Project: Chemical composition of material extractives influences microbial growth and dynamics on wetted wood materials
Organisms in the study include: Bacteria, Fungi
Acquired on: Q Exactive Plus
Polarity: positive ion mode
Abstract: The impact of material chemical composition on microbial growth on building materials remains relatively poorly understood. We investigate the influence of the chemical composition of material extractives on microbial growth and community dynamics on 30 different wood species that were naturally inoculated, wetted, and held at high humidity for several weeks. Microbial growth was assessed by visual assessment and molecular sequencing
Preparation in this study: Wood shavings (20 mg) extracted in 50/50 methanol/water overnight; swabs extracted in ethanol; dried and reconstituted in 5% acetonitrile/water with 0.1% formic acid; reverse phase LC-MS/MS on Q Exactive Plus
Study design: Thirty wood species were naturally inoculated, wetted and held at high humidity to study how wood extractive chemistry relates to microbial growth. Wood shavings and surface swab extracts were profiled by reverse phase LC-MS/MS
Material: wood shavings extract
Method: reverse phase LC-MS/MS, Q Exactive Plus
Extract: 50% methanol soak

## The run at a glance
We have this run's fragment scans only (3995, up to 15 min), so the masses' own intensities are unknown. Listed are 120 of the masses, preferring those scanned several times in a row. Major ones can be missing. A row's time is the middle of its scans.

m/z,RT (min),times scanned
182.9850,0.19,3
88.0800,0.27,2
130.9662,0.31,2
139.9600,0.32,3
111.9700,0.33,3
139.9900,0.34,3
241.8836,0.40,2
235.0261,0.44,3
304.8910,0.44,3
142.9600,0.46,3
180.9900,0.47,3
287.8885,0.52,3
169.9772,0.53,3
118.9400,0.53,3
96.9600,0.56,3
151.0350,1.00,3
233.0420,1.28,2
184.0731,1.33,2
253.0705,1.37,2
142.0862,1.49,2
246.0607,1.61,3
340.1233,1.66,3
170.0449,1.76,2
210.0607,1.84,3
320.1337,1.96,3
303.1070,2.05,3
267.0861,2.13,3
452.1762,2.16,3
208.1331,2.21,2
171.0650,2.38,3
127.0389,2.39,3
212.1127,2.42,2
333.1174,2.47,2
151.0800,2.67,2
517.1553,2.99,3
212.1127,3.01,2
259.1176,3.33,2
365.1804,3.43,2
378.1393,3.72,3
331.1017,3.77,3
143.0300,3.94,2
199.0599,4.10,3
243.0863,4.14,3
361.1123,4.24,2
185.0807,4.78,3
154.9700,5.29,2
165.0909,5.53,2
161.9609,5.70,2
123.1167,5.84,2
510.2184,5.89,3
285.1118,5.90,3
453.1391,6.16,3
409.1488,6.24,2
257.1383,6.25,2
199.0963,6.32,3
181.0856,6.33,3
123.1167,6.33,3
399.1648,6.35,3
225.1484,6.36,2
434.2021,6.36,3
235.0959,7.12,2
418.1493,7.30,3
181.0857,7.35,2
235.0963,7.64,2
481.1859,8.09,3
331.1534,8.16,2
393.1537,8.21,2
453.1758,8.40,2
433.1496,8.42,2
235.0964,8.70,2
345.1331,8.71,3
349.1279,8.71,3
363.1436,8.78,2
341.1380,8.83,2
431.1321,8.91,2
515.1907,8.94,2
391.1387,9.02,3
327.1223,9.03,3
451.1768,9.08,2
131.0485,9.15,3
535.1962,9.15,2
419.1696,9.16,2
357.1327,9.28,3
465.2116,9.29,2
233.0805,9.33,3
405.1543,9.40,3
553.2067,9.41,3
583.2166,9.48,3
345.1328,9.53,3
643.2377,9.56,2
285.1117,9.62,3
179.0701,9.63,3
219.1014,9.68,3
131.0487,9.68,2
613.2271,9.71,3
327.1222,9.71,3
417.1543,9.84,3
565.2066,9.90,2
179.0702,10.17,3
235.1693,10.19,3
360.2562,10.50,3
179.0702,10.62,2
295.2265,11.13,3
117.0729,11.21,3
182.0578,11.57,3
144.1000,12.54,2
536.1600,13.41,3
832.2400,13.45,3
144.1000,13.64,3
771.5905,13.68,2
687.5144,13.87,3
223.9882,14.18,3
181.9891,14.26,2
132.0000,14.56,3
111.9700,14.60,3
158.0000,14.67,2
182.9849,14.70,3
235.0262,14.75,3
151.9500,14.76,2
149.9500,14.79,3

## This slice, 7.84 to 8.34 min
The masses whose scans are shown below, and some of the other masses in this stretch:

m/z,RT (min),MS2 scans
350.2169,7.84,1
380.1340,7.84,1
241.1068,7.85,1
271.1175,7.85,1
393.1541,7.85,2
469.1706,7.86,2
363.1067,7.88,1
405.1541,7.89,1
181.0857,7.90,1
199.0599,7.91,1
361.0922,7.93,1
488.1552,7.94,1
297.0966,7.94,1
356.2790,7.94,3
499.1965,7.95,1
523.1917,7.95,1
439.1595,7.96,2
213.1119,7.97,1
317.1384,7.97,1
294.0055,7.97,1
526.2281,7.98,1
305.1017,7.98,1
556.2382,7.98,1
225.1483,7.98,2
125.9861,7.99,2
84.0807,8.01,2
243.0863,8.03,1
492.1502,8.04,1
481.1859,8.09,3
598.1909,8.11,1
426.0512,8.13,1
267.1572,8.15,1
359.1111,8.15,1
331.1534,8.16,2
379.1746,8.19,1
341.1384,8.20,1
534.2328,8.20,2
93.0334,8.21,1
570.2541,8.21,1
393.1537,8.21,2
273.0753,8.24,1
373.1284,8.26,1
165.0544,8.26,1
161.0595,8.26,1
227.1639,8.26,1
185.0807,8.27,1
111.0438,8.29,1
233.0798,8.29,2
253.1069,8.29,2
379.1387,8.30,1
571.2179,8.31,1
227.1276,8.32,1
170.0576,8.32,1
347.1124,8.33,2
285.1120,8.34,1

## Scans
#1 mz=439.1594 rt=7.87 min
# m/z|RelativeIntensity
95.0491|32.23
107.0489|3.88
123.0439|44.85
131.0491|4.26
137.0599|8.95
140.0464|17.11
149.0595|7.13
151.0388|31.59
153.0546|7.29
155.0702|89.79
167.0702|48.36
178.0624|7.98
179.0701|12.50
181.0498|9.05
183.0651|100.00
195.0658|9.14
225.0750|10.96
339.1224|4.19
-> C21H27O10+; most likely C21H26O10 as [M+H]+. No structure assigned.
Chance of each structure for C21H26O10 [M+H]+:
- COc1cc(C(O)C(CO)Oc2c(OC)cc(C(=O)CO)cc2OC)cc(OC)c1O (in silico) (0.19)
- none of these (0.81)
Peaks:
- 339.1224 C20H19O5+
- 225.0750 C11H13O5+
- 195.0658 C10H11O4+
- 183.0651 C9H11O4+
- 181.0498 C9H9O4+
- 179.0701 C10H11O3+
- 167.0702 C9H11O3+
- 155.0702 C8H11O3+
- 153.0546 C8H9O3+
- 151.0388 C8H7O3+
- 149.0595 C9H9O2+
- 140.0464 C7H8O3+•
- 137.0599 C8H9O2+
- 131.0491 C9H7O+
- 123.0439 C7H7O2+
- 95.0491 C6H7O+

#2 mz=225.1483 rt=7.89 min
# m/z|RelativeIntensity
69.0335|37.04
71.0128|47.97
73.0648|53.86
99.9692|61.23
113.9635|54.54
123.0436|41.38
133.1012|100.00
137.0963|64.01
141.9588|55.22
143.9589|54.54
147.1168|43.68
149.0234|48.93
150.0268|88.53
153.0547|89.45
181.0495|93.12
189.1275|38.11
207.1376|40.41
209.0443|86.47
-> Ion formula C13H21O3+; adduct and structure open.
Chance of each structure for C13H20O3 [M+H]+:
- CC(=O)C=CC12OC1(C)CC(O)CC2(C)C (0.19)
- grasshopper ketone, CC(=O)C=C=C1C(C)(C)CC(O)CC1(C)O (0.03)
- none of these (0.78)
Peaks:
- 207.1376 C13H19O2+
- 189.1275 C13H17O+
- 153.0547 C8H9O3+
- 147.1168 C11H15+
- 137.0963 C9H13O+
- 133.1012 C10H13+
- 123.0436 C7H7O2+
- 73.0648 C4H9O+
- 71.0128 C3H3O2+
- 69.0335 C4H5O+

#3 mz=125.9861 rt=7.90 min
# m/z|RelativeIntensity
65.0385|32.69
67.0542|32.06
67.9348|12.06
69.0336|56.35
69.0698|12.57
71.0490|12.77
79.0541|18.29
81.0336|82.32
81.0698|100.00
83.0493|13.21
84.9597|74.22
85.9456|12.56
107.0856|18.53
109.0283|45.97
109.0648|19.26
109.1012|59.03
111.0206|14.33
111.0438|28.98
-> No confident match or formula.

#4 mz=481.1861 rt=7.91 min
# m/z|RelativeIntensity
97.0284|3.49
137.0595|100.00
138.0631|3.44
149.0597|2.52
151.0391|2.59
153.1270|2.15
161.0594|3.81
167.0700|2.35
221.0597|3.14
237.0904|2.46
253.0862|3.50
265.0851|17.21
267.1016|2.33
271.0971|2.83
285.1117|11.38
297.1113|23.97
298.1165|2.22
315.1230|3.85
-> Tentative composition C27H29O8+.
Peaks:
- 297.1113 C18H17O4+
- 285.1117 C17H17O4+
- 265.0851 C17H13O3+
- 137.0595 C8H9O2+

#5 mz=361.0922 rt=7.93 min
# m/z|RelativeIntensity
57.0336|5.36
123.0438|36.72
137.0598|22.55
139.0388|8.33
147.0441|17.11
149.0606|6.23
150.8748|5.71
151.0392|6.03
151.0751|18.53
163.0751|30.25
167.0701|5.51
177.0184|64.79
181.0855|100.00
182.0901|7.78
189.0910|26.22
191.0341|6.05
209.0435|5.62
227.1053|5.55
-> Tentative composition C18H17O8+.
Peaks:
- 227.1053 C15H15O2+
- 209.0435 C10H9O5+
- 191.0341 C10H7O4+
- 189.0910 C12H13O2+
- 181.0855 C10H13O3+
- 177.0184 C9H5O4+
- 167.0701 C9H11O3+
- 163.0751 C10H11O2+
- 151.0751 C9H11O2+
- 151.0392 C8H7O3+
- 149.0606 C9H9O2+
- 147.0441 C9H7O2+
- 139.0388 C7H7O3+
- 137.0598 C8H9O2+
- 123.0438 C7H7O2+
- 57.0336 C3H5O+

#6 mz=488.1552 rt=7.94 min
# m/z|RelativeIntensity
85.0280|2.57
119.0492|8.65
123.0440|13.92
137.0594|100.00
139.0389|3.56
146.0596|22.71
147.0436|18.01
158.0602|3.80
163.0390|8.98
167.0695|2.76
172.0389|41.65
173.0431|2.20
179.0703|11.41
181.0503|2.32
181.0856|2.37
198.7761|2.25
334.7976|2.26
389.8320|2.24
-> Tentative formulas, best first: C24H26NO10+, score 0.66. Assuming C24H26NO10+: peaks explained: 179.0703 C10H11O3+, 172.0389 C10H6NO2+, 163.0390 C9H7O3+, 147.0436 C9H7O2+, 137.0594 C8H9O2+, 123.0440 C7H7O2+, 119.0492 C8H7O+.

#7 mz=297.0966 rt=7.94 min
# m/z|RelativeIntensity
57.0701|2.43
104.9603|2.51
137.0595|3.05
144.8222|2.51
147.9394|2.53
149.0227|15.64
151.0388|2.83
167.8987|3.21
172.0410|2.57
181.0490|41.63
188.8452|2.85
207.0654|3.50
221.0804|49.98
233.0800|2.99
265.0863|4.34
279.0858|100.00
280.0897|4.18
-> C14H17O7+; most likely C14H16O7 as [M+H]+. No structure assigned.
Peaks:
- 279.0858 C14H15O6+
- 221.0804 C12H13O4+
- 181.0490 C9H9O4+
- 149.0227 C8H5O3+

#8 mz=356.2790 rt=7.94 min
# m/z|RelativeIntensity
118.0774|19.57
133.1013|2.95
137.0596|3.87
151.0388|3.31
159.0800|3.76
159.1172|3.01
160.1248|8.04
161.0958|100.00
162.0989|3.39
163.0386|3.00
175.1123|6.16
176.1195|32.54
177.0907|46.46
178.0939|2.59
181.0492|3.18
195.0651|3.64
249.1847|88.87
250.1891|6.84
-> Tentatively 1,4-bis(2-tert-butylperoxypropan-2-yl)benzene, CC(C)(C)OOC(C)(C)c1ccc(C(C)(C)OOC(C)(C)C)cc1 (C20H34O4, [M+NH4]+).
Chance of each structure for C20H34O4 [M+NH4]+:
- 1,4-bis(2-tert-butylperoxypropan-2-yl)benzene, CC(C)(C)OOC(C)(C)c1ccc(C(C)(C)OOC(C)(C)C)cc1 (0.57)
- none of these (0.43)
Peaks:
- 177.0907 C11H13O2+
- 176.1195 C12H16O+•
- 175.1123 C12H15O+
- 161.0958 C11H13O+
- 118.0774 C9H10+•

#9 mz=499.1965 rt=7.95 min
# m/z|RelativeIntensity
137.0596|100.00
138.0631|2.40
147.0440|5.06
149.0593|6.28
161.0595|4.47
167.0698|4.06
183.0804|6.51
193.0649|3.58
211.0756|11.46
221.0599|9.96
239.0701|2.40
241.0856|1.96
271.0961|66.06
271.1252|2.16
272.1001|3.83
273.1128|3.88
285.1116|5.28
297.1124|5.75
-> Tentative composition C27H31O9+. This ion alone may not settle the call.
Peaks:
- 297.1124 C18H17O4+
- 285.1116 C17H17O4+
- 271.0961 C16H15O4+
- 221.0599 C15H9O2+
- 211.0756 C14H11O2+
- 183.0804 C13H11O+
- 167.0698 C9H11O3+
- 161.0595 C10H9O2+
- 149.0593 C9H9O2+
- 147.0440 C9H7O2+
- 137.0596 C8H9O2+

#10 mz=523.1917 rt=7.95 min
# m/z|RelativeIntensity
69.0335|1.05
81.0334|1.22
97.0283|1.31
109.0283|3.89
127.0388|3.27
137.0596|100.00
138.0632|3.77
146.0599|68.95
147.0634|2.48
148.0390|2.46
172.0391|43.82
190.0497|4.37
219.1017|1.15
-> Tentative formulas, best first: C24H31N2O11+, score 0.30.

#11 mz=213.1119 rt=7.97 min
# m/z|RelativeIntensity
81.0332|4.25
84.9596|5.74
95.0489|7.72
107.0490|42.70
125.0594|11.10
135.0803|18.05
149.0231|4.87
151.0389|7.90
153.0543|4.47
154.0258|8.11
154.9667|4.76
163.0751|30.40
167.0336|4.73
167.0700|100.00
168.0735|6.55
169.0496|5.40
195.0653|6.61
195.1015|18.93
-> Ion formula C11H17O4+; adduct and structure open. Likely class: Phenols.
Peaks:
- 195.1015 C11H15O3+
- 169.0496 C8H9O4+
- 167.0700 C9H11O3+
- 163.0751 C10H11O2+
- 153.0543 C8H9O3+
- 151.0389 C8H7O3+
- 135.0803 C9H11O+
- 125.0594 C7H9O2+
- 107.0490 C7H7O+
- 95.0489 C6H7O+
- 81.0332 C5H5O+

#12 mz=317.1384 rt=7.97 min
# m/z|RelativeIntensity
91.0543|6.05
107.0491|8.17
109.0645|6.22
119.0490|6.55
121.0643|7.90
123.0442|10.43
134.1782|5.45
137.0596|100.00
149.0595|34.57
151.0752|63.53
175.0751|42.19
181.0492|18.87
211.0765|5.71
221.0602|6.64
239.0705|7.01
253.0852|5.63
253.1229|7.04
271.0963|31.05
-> C18H21O5+; most likely C18H20O5 as [M+H]+. No structure assigned.
Peaks:
- 271.0963 C16H15O4+
- 253.1229 C17H17O2+
- 253.0852 C16H13O3+
- 239.0705 C15H11O3+
- 221.0602 C15H9O2+
- 181.0492 C9H9O4+
- 175.0751 C11H11O2+
- 151.0752 C9H11O2+
- 149.0595 C9H9O2+
- 137.0596 C8H9O2+
- 123.0442 C7H7O2+
- 121.0643 C8H9O+
- 119.0490 C8H7O+
- 109.0645 C7H9O+
- 107.0491 C7H7O+
- 91.0543 C7H7+

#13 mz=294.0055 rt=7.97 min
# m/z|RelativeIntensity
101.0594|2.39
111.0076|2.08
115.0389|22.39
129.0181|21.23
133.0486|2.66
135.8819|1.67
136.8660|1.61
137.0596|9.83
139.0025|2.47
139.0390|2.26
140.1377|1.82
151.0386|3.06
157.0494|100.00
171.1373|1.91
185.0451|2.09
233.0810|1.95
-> Tentative formulas, best first: C10H9NNaO6S+, score 0.10.

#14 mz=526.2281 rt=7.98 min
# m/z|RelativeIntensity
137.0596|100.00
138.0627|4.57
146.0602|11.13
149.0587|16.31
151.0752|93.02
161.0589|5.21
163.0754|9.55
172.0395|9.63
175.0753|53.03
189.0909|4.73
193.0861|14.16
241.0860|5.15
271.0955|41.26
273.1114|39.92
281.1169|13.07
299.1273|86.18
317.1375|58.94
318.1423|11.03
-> Tentatively 4,7'-Epoxy-3'-methoxy-4',5,9,9'-lignanetetrol 9'-glucoside, COc1cc(C2Oc3c(O)cc(CCCO)cc3C2COC2OC(CO)C(O)C(O)C2O)ccc1O or a related isomer (C25H32O11, [M+NH4]+). Likely class: 2-arylbenzofuran flavonoids.
Chance of each structure for C25H32O11 [M+NH4]+:
- 4,7'-Epoxy-3'-methoxy-4',5,9,9'-lignanetetrol 9'-glucoside, COc1cc(C2Oc3c(O)cc(CCCO)cc3C2COC2OC(CO)C(O)C(O)C2O)ccc1O (0.28)
- Massonianoside D, COc1cc(C2Oc3c(O)cc(CCCO)cc3C2CO)ccc1OC1OC(CO)C(O)C(O)C1O (0.04)
- none of these (0.68)
Peaks:
- 317.1375 C18H21O5+
- 299.1273 C18H19O4+
- 281.1169 C18H17O3+
- 273.1114 C16H17O4+
- 271.0955 C16H15O4+
- 241.0860 C15H13O3+
- 193.0861 C11H13O3+
- 189.0909 C12H13O2+
- 175.0753 C11H11O2+
- 172.0395 C10H6NO2+
- 163.0754 C10H11O2+
- 161.0589 C10H9O2+
- 151.0752 C9H11O2+
- 149.0587 C9H9O2+
- 137.0596 C8H9O2+

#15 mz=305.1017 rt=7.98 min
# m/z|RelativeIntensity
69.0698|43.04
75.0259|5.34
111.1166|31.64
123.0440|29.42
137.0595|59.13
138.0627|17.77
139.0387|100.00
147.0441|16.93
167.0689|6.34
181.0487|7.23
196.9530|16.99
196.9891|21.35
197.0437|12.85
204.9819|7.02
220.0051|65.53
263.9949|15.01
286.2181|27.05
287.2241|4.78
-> C16H17O6+; most likely C16H16O6 as [M+H]+. No structure assigned.
Chance of each structure for C16H16O6 [M+H]+:
- Symplocosidin, COc1cc(C2Oc3cc(O)cc(O)c3CC2O)ccc1O (0.11)
- 4'-O-Methylcatechin, COc1ccc(C2Oc3cc(O)cc(O)c3CC2O)cc1O (0.11)
- none of these (0.78)
Peaks:
- 197.0437 C9H9O5+
- 181.0487 C9H9O4+
- 147.0441 C9H7O2+
- 139.0387 C7H7O3+
- 137.0595 C8H9O2+
- 123.0440 C7H7O2+
- 69.0698 C5H9+

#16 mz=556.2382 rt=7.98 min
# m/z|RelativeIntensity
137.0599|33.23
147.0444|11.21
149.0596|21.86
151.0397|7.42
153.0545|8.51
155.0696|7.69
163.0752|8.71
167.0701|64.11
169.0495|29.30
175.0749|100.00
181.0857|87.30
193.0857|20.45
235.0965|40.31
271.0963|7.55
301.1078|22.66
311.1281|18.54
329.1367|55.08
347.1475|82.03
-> C26H38NO12+; most likely C26H34O12 as [M+NH4]+. No structure assigned. Likely class: 2-arylbenzofuran flavonoids.
Peaks:
- 347.1475 C19H23O6+
- 329.1367 C19H21O5+
- 301.1078 C17H17O5+
- 271.0963 C16H15O4+
- 235.0965 C13H15O4+
- 193.0857 C11H13O3+
- 181.0857 C10H13O3+
- 175.0749 C11H11O2+
- 169.0495 C8H9O4+
- 167.0701 C9H11O3+
- 163.0752 C10H11O2+
- 155.0696 C8H11O3+
- 153.0545 C8H9O3+
- 151.0397 C8H7O3+
- 149.0596 C9H9O2+
- 147.0444 C9H7O2+
- 137.0599 C8H9O2+

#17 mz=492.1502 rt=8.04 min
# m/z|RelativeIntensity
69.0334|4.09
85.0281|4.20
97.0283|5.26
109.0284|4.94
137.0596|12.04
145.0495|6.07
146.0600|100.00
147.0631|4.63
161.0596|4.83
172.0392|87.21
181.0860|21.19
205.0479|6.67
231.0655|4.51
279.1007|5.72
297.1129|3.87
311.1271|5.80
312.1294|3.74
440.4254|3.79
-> Tentative formulas, best first: C23H26NO11+, score 0.65. If right, neutral C23H22O11, [M+NH4]+. Assuming C23H26NO11+: peaks explained: 311.1271 C19H19O4+, 279.1007 C18H15O3+, 231.0655 C13H11O4+, 181.0860 C10H13O3+, 172.0392 C10H6NO2+, 161.0596 C10H9O2+, 145.0495 C6H9O4+, 137.0596 C8H9O2+, 109.0284 C6H5O2+, 97.0283 C5H5O2+, 85.0281 C4H5O2+, 69.0334 C4H5O+.

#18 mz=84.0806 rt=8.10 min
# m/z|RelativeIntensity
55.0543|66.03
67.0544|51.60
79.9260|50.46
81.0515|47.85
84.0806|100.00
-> Ion formula C5H10N+; adduct and structure open.
Peaks:
- 84.0806 C5H10N+ precursor
- 67.0544 C5H7+
- 55.0543 C4H7+

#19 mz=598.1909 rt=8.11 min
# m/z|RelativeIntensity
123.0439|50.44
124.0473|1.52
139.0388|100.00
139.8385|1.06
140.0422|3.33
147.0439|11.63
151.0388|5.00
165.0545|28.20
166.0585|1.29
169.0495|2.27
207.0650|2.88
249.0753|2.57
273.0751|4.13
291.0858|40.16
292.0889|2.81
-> C30H32NO12+; most likely C30H28O12 as [M+NH4]+. No structure assigned. Likely class: Flavonoids.
Chance of each structure for C30H28O12 [M+NH4]+:
- Gambiriin A1, Oc1cc(O)c(CC(O)C(c2ccc(O)c(O)c2)c2c(O)cc(O)c3c2OC(c2ccc(O)c(O)c2)C(O)C3)c(O)c1 (0.31)
- Gambiriin A3, Oc1cc(O)c(CC(O)C(c2ccc(O)c(O)c2)c2c(O)cc3c(c2O)CC(O)C(c2ccc(O)c(O)c2)O3)c(O)c1 (0.06)
- none of these (0.63)
Peaks:
- 291.0858 C15H15O6+
- 273.0751 C15H13O5+
- 165.0545 C9H9O3+
- 151.0388 C8H7O3+
- 147.0439 C9H7O2+
- 139.0388 C7H7O3+
- 123.0439 C7H7O2+

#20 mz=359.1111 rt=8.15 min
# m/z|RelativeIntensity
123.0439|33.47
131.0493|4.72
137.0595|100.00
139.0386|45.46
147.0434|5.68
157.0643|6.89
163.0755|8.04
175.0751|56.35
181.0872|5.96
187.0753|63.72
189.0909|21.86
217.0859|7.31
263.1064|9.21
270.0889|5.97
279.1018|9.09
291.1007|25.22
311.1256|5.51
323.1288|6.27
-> Tentative formulas, best first: C19H19O7+, score 0.37.

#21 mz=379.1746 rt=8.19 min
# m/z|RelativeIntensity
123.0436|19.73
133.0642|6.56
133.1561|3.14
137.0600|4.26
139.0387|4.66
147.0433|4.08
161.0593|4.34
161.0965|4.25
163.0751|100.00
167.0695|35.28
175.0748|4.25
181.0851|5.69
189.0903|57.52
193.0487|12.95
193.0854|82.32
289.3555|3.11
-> Tentative formulas, best first: C20H27O7+, score 0.83. If right, neutral C20H26O7, [M+H]+. Assuming C20H27O7+: peaks explained: 193.0854 C11H13O3+, 193.0487 C10H9O4+, 189.0903 C12H13O2+, 181.0851 C10H13O3+, 175.0748 C11H11O2+, 167.0695 C9H11O3+, 163.0751 C10H11O2+, 161.0965 C11H13O+, 161.0593 C10H9O2+, 147.0433 C9H7O2+, 139.0387 C7H7O3+, 137.0600 C8H9O2+, 133.0642 C9H9O+, 123.0436 C7H7O2+.

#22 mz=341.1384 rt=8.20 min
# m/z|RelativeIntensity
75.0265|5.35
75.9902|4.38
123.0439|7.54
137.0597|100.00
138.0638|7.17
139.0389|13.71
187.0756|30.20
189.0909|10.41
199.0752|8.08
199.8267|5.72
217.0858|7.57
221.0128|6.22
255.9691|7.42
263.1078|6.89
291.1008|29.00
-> Ion formula C20H21O5+; adduct and structure open.
Peaks:
- 291.1008 C19H15O3+
- 263.1078 C18H15O2+
- 217.0858 C13H13O3+
- 199.0752 C13H11O2+
- 189.0909 C12H13O2+
- 187.0756 C12H11O2+
- 139.0389 C7H7O3+
- 137.0597 C8H9O2+
- 123.0439 C7H7O2+

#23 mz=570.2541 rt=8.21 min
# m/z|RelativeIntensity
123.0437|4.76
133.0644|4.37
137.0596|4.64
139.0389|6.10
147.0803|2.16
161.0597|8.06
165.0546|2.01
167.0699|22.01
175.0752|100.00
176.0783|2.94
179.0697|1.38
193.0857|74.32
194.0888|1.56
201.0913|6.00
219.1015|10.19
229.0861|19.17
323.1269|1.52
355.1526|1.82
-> C27H40NO12+; most likely C27H36O12 as [M+NH4]+. No structure assigned.
Peaks:
- 229.0861 C14H13O3+
- 219.1015 C13H15O3+
- 201.0913 C13H13O2+
- 193.0857 C11H13O3+
- 175.0752 C11H11O2+
- 167.0699 C9H11O3+
- 161.0597 C10H9O2+
- 139.0389 C7H7O3+
- 137.0596 C8H9O2+
- 133.0644 C9H9O+
- 123.0437 C7H7O2+

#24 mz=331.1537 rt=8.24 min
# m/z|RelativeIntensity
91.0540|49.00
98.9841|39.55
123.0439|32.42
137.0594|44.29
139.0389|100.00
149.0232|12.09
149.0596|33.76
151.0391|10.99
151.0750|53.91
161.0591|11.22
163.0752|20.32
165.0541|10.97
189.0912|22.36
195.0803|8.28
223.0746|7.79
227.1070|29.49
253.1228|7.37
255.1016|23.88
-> C19H23O5+; most likely C19H22O5 as [M+H]+. No structure assigned.
Peaks:
- 255.1016 C16H15O3+
- 253.1228 C17H17O2+
- 227.1070 C15H15O2+
- 195.0803 C14H11O+
- 189.0912 C12H13O2+
- 165.0541 C9H9O3+
- 163.0752 C10H11O2+
- 161.0591 C10H9O2+
- 151.0750 C9H11O2+
- 151.0391 C8H7O3+
- 149.0596 C9H9O2+
- 149.0232 C8H5O3+
- 139.0389 C7H7O3+
- 137.0594 C8H9O2+
- 123.0439 C7H7O2+
- 91.0540 C7H7+

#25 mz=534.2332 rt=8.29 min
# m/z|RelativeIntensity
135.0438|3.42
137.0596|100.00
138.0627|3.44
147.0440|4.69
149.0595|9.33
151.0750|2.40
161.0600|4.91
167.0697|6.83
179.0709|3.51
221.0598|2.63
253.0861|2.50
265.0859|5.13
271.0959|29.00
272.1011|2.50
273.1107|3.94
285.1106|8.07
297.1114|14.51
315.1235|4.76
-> C27H36NO10+; most likely C27H32O10 as [M+NH4]+. No structure assigned. Likely class: Dibenzylbutane lignans.
Chance of each structure for C27H32O10 [M+NH4]+:
- COc1cc(C(O)C(CO)Oc2ccc(C(O)C(CO)c3ccc(O)c(OC)c3)cc2OC)ccc1O (0.44)
- COc1cc(C(O)C(CO)Oc2ccc(C(O)C(CO)Oc3ccccc3OC)cc2OC)ccc1O (0.06)
- none of these (0.50)
Peaks:
- 315.1235 C18H19O5+
- 297.1114 C18H17O4+
- 285.1106 C17H17O4+
- 271.0959 C16H15O4+
- 265.0859 C17H13O3+
- 167.0697 C9H11O3+
- 161.0600 C10H9O2+
- 149.0595 C9H9O2+
- 147.0440 C9H7O2+
- 137.0596 C8H9O2+

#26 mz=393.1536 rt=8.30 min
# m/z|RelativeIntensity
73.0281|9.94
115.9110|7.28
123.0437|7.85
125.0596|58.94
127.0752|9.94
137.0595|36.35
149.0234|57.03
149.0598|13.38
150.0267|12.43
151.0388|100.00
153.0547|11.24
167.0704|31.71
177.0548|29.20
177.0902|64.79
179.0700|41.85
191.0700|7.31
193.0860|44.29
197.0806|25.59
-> Tentative composition C20H25O8+.
Peaks:
- 197.0806 C10H13O4+
- 193.0860 C11H13O3+
- 191.0700 C11H11O3+
- 179.0700 C10H11O3+
- 177.0902 C11H13O2+
- 177.0548 C10H9O3+
- 167.0704 C9H11O3+
- 153.0547 C8H9O3+
- 151.0388 C8H7O3+
- 149.0598 C9H9O2+
- 149.0234 C8H5O3+
- 137.0595 C8H9O2+
- 127.0752 C7H11O2+
- 125.0596 C7H9O2+
- 123.0437 C7H7O2+
- 73.0281 C3H5O2+

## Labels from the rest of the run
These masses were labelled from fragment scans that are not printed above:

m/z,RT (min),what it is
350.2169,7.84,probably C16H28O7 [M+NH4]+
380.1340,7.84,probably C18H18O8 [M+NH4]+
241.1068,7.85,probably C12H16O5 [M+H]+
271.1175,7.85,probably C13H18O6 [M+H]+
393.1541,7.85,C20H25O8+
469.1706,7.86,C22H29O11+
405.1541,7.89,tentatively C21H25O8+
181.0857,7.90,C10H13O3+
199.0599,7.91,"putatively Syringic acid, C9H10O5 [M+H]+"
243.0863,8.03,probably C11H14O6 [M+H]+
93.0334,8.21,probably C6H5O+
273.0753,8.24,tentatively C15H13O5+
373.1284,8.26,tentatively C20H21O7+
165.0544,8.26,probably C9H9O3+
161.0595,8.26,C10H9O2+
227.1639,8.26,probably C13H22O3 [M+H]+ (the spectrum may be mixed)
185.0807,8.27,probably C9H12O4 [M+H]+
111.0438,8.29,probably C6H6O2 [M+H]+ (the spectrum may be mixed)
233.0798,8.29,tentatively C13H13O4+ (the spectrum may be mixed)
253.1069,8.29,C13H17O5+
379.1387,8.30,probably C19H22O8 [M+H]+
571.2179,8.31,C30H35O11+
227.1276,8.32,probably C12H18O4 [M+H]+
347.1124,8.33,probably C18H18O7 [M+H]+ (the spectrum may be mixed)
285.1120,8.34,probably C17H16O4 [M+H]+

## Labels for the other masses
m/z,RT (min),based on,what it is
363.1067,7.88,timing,probably [M+H]+ of the molecule that gives 380.1340 (C18H18O8)
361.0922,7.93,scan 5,tentatively C18H17O8+
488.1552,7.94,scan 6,unassigned
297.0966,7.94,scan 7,probably C14H16O7 [M+H]+
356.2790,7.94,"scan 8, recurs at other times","tentatively 1,4-bis(2-tert-butylperoxypropan-2-yl)benzene, C20H34O4 [M+NH4]+, usually a lab contaminant (perhaps background, or a peak's tail)"
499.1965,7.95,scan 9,tentatively C27H31O9+
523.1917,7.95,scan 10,unassigned
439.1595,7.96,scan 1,probably C21H26O10 [M+H]+
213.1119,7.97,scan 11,C11H17O4+
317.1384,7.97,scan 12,probably C18H20O5 [M+H]+
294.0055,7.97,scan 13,unassigned
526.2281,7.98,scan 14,"tentatively 4,7'-Epoxy-3'-methoxy-4',5,9,9'-lignanetetrol 9'-glucoside or an isomer, C25H32O11 [M+NH4]+"
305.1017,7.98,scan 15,probably C16H16O6 [M+H]+
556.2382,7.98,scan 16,probably C26H34O12 [M+NH4]+
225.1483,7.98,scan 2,C13H21O3+
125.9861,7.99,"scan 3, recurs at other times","unassigned (perhaps background, or a peak's tail)"
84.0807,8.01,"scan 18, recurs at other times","C5H10N+ (perhaps background, or a peak's tail)"
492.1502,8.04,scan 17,unassigned
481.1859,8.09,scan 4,tentatively C27H29O8+
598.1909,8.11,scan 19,probably C30H28O12 [M+NH4]+
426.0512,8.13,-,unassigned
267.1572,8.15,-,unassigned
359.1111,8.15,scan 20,unassigned
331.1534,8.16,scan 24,probably C19H22O5 [M+H]+
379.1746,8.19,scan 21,unassigned
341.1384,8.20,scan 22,C20H21O5+
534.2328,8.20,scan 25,probably C27H32O10 [M+NH4]+
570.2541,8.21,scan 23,probably C27H36O12 [M+NH4]+
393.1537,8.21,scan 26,tentatively C20H25O8+
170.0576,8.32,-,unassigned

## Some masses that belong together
- At 7.84 min, 2 masses probably come from one molecule, C18H18O8: 380.1340 [M+NH4]+ and 363.1067 [M+H]+.